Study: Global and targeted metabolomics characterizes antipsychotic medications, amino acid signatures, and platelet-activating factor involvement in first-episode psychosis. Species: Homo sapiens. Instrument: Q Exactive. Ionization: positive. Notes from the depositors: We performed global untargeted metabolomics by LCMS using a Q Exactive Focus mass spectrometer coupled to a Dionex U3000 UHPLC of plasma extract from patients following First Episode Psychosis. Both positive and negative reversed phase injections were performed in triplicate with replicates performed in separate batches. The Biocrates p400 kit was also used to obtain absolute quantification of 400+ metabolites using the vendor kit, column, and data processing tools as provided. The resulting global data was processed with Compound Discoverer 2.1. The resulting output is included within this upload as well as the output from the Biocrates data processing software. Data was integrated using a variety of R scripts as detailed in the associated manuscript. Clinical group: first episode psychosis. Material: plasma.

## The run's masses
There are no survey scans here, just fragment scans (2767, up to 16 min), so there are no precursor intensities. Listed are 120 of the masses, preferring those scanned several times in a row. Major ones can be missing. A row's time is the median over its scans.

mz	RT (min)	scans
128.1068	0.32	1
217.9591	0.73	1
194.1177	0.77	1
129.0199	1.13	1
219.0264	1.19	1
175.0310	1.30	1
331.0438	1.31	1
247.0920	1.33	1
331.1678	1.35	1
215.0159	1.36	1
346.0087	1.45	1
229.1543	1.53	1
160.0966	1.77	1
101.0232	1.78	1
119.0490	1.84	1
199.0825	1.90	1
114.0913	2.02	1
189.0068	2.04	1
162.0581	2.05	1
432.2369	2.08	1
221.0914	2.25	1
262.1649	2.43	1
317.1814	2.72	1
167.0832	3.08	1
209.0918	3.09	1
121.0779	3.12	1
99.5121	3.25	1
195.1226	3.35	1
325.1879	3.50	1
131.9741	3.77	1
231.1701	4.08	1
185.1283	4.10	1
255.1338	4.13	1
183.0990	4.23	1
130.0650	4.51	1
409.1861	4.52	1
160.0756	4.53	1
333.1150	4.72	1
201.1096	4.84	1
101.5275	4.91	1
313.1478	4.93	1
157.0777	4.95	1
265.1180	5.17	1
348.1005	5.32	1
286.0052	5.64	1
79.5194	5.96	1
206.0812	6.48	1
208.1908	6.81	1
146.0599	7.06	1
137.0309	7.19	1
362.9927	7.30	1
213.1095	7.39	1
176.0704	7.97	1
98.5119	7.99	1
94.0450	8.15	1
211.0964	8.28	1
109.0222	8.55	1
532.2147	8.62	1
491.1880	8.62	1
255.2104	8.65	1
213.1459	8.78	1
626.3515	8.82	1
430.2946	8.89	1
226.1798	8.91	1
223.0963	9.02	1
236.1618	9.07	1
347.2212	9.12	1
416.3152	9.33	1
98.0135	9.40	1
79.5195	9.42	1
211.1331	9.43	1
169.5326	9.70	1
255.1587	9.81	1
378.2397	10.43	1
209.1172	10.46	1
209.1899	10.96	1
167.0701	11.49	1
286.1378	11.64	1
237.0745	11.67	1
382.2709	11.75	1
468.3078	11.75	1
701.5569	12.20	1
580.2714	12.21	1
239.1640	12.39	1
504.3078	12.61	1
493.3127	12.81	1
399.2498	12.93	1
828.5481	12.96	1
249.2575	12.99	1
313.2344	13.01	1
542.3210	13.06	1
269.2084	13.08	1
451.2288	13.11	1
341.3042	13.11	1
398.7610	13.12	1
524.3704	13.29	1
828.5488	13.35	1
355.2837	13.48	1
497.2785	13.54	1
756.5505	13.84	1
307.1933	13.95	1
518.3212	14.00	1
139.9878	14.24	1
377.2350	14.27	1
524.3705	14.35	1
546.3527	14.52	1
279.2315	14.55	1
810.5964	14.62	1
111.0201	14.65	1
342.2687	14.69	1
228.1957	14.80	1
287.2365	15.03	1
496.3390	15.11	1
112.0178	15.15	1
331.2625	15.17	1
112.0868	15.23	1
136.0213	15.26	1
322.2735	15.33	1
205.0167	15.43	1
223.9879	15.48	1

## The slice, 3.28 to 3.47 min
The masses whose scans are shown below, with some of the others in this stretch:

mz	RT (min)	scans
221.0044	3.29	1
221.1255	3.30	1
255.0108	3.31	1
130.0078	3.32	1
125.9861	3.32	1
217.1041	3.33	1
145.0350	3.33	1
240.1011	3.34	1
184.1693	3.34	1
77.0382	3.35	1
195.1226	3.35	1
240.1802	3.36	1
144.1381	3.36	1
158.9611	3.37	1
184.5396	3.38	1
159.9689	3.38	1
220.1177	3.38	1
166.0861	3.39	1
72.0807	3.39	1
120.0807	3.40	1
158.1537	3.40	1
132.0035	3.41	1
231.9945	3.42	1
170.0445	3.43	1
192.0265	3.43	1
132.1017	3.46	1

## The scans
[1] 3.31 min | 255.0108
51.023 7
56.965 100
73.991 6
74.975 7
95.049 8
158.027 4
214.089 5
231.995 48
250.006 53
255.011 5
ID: Fragments with one fitting formula: 51.023 C4H3+.

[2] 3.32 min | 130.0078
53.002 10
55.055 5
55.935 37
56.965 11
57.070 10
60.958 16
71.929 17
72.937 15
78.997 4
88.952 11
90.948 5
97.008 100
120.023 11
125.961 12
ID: Reads as inorganic or metal-containing ion.

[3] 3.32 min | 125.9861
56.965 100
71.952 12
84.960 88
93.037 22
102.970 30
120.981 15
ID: Reads as inorganic or metal-containing ion.

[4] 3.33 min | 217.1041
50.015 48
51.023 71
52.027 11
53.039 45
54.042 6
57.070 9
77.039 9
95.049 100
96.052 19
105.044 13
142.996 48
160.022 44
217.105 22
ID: Tentative composition C8H18NaO5+. This ion alone may not settle the call.
Peaks: m/z 217.105 C8H18NaO5+ (precursor); m/z 95.049 C6H7O+; m/z 77.039 C6H5+; m/z 57.070 C4H9+; m/z 53.039 C4H5+; m/z 51.023 C4H3+; m/z 50.015 C4H2+•

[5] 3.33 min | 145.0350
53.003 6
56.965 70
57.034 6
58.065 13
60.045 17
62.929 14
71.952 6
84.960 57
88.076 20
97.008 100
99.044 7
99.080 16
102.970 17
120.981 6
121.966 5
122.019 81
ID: Fragments with one fitting formula: 99.044 C5H7O2+.

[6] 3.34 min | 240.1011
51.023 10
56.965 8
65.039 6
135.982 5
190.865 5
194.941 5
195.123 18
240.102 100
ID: The ion is C15H14NO2+. This scan alone may not settle the call.

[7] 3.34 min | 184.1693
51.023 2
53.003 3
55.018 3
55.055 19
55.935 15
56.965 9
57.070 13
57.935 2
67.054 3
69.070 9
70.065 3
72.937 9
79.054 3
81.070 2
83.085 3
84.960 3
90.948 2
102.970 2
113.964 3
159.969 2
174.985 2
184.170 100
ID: C11H22NO+; most likely C11H21NO as [M+H]+. No structure assigned.
Structure candidates, most likely first: azacyclododecan-2-one, O=C1CCCCCCCCCCN1 as [M+H]+ 12%; 11-aminoundecanoicacid, NCCCCCCCCCCC(=O)O as [M+H-H2O]+ 4%; none of these 84%
Peaks: m/z 184.170 C11H22NO+ (precursor); m/z 83.085 C6H11+; m/z 81.070 C6H9+; m/z 79.054 C6H7+; m/z 70.065 C4H8N+; m/z 69.070 C5H9+; m/z 67.054 C5H7+; m/z 57.070 C4H9+; m/z 55.055 C4H7+; m/z 55.018 C3H3O+; m/z 53.003 C3HO+; m/z 51.023 C4H3+

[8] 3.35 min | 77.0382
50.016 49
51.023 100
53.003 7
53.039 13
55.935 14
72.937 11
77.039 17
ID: [M+H-H2O]+ of C6H6O; best candidate, uncertain: Phenol, Oc1ccccc1.
Structure candidates for C6H6O [M+H-H2O]+, most likely first: Phenol, Oc1ccccc1 68%; none of these 32%
Peaks: m/z 77.039 C6H5+ (precursor); m/z 51.023 C4H3+; m/z 50.016 C4H2+•

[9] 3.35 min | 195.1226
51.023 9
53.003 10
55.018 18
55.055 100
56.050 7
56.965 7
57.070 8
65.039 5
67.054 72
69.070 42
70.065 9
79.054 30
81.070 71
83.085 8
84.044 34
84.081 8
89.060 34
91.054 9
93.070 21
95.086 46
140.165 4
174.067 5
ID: Tentative composition C8H19O5+.
Peaks: m/z 95.086 C7H11+; m/z 93.070 C7H9+; m/z 91.054 C7H7+; m/z 89.060 C4H9O2+; m/z 83.085 C6H11+; m/z 81.070 C6H9+; m/z 79.054 C6H7+; m/z 69.070 C5H9+; m/z 67.054 C5H7+; m/z 65.039 C5H5+; m/z 57.070 C4H9+; m/z 55.055 C4H7+; m/z 55.018 C3H3O+; m/z 53.003 C3HO+; m/z 51.023 C4H3+

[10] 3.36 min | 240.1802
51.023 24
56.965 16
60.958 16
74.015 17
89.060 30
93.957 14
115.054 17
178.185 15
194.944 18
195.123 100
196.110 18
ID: Mass differences fit C2H7N to 195.123. Fragments with one fitting formula: 51.023 C4H3+.

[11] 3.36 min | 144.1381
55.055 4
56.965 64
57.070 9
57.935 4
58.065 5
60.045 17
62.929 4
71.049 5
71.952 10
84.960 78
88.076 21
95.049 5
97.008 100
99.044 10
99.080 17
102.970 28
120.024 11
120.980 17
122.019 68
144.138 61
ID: Tentative composition C8H18NO+. The call may need more than this one scan. Some main peaks are unassigned, so the spectrum may be mixed.

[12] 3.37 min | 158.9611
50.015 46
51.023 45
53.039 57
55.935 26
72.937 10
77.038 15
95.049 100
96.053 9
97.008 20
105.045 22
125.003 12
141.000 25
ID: Likely iron adduct ion: FeC3H5NO3+. This scan alone may not settle the call.

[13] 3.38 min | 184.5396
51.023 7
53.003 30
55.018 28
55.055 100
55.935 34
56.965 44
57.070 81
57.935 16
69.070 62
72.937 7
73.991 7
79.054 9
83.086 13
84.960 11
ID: Unassigned.

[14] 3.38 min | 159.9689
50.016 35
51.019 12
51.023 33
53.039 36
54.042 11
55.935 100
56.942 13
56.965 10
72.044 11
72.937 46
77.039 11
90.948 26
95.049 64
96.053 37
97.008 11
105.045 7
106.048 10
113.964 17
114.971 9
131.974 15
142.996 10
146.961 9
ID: Likely iron adduct ion: FeC3H6NO3+.

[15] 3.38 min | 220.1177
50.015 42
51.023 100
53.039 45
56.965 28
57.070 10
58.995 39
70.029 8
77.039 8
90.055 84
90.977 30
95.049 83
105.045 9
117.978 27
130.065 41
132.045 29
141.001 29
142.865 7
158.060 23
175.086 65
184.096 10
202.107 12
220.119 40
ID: Likely pantothenic acid, CC(C)(CO)C(O)C(=O)NCCC(=O)O (C9H17NO5, [M+H]+).
Structure candidates for C9H17NO5 [M+H]+, most likely first: pantothenic acid, CC(C)(CO)C(O)C(=O)NCCC(=O)O 74%; CC(C)(CO)C(O)C(=O)OCCC(N)=O 7%; 3-[(2,5-dihydroxy-4-methylpentanoyl)amino]propanoic acid, CC(CO)CC(O)C(=O)NCCC(=O)O 4%; 3-[(2,4-dihydroxy-4-methylpentanoyl)amino]propanoic acid, CC(C)(O)CC(O)C(=O)NCCC(=O)O 3%; none of these 12%
Peaks: m/z 220.119 C9H18NO5+ (precursor); m/z 202.107 C9H16NO4+; m/z 184.096 C9H14NO3+; m/z 132.045 C8H6NO+; m/z 130.065 C9H8N+; m/z 95.049 C6H7O+; m/z 90.055 C3H8NO2+; m/z 77.039 C6H5+; m/z 70.029 C3H4NO+; m/z 57.070 C4H9+; m/z 53.039 C4H5+; m/z 51.023 C4H3+; m/z 50.015 C4H2+•

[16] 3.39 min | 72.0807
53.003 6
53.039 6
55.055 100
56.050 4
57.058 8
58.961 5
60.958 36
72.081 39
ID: The ion is C4H10N+.
Peaks: m/z 72.081 C4H10N+ (precursor); m/z 56.050 C3H6N+; m/z 55.055 C4H7+

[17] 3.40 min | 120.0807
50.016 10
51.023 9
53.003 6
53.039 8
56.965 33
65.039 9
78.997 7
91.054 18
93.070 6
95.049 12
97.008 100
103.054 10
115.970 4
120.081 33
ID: The ion is C8H10N+. Possibly formed in the source. Some main peaks are unassigned, so the spectrum may be mixed.

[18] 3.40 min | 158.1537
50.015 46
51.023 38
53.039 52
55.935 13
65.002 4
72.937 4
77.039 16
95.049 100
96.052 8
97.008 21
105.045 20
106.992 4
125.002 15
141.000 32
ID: Tentative composition C9H20NO+. The call may need more than this one scan. Some main peaks are unassigned, so the spectrum may be mixed.

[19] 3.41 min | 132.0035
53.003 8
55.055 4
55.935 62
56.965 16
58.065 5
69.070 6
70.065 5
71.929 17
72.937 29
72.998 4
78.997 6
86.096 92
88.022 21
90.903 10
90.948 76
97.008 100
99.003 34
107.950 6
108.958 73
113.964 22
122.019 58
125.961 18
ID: Not annotated.

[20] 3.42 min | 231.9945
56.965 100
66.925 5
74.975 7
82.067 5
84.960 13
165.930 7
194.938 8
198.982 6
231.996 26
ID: Likely calcium adduct ion: CaC12H4N2O+.

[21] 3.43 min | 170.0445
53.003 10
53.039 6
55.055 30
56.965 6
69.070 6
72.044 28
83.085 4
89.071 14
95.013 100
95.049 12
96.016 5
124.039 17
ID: [M+H]+ of C7H7NO4; best candidate, uncertain: N-(2-furoyl)glycine, O=C(O)CNC(=O)c1ccco1.
Structure candidates for C7H7NO4 [M+H]+, most likely first: N-(2-furoyl)glycine, O=C(O)CNC(=O)c1ccco1 61%; none of these 39%
Peaks: m/z 124.039 C6H6NO2+; m/z 95.049 C6H7O+; m/z 95.013 C5H3O2+; m/z 72.044 C3H6NO+; m/z 55.055 C4H7+; m/z 53.039 C4H5+; m/z 53.003 C3HO+

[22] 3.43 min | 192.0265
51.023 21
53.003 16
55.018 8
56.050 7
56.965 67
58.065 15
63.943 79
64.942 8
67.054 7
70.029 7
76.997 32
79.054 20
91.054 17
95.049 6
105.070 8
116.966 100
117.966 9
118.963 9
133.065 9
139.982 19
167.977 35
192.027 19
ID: Comes out with scan 21, and the two masses fit one molecule, C7H7NO4, as [M+H]+ there and [M+Na]+ here. So this ion is probably C7H7NNaO4+.

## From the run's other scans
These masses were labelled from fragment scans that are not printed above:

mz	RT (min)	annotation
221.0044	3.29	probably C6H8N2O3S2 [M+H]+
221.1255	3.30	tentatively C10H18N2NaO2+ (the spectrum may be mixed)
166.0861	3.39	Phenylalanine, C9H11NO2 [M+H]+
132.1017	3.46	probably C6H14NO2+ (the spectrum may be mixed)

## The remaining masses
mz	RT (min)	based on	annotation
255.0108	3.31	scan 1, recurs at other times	unknown (perhaps background, or a peak's tail)
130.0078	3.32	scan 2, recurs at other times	probably an inorganic or metal-containing ion (perhaps background, or a peak's tail)
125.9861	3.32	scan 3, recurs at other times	probably an inorganic or metal-containing ion (perhaps background, or a peak's tail)
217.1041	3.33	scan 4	tentatively C8H18NaO5+
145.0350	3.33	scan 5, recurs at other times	unknown (perhaps background, or a peak's tail)
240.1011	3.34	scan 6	probably C15H14NO2+
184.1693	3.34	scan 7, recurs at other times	probably C11H21NO [M+H]+ (perhaps background, or a peak's tail)
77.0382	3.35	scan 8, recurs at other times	tentatively Phenol, C6H6O [M+H-H2O]+ (perhaps background, or a peak's tail)
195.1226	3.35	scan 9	tentatively C8H19O5+
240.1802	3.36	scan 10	unknown
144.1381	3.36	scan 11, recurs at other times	tentatively C8H18NO+ (the spectrum may be mixed) (perhaps background, or a peak's tail)
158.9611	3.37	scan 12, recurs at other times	probably an iron adduct ion (perhaps background, or a peak's tail)
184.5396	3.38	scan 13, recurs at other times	unknown (perhaps background, or a peak's tail)
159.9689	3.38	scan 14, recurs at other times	probably an iron adduct ion (perhaps background, or a peak's tail)
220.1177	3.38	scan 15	likely pantothenic acid, C9H17NO5 [M+H]+
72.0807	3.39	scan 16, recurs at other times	C4H10N+ (perhaps background, or a peak's tail)
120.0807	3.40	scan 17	probably C8H10N+ (the spectrum may be mixed)
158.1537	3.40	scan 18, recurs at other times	tentatively C9H20NO+ (the spectrum may be mixed) (perhaps background, or a peak's tail)
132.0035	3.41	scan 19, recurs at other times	unknown (perhaps background, or a peak's tail)
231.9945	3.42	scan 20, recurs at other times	probably a calcium adduct ion (perhaps background, or a peak's tail)
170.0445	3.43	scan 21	tentatively N-(2-furoyl)glycine, C7H7NO4 [M+H]+
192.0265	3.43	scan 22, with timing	probably [M+Na]+ of the molecule that gives 170.0445 (tentatively N-(2-furoyl)glycine)

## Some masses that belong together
- At 3.43 min, 2 masses probably come from one molecule, tentatively N-(2-furoyl)glycine (C7H7NO4): 170.0445 [M+H]+ and 192.0265 [M+Na]+.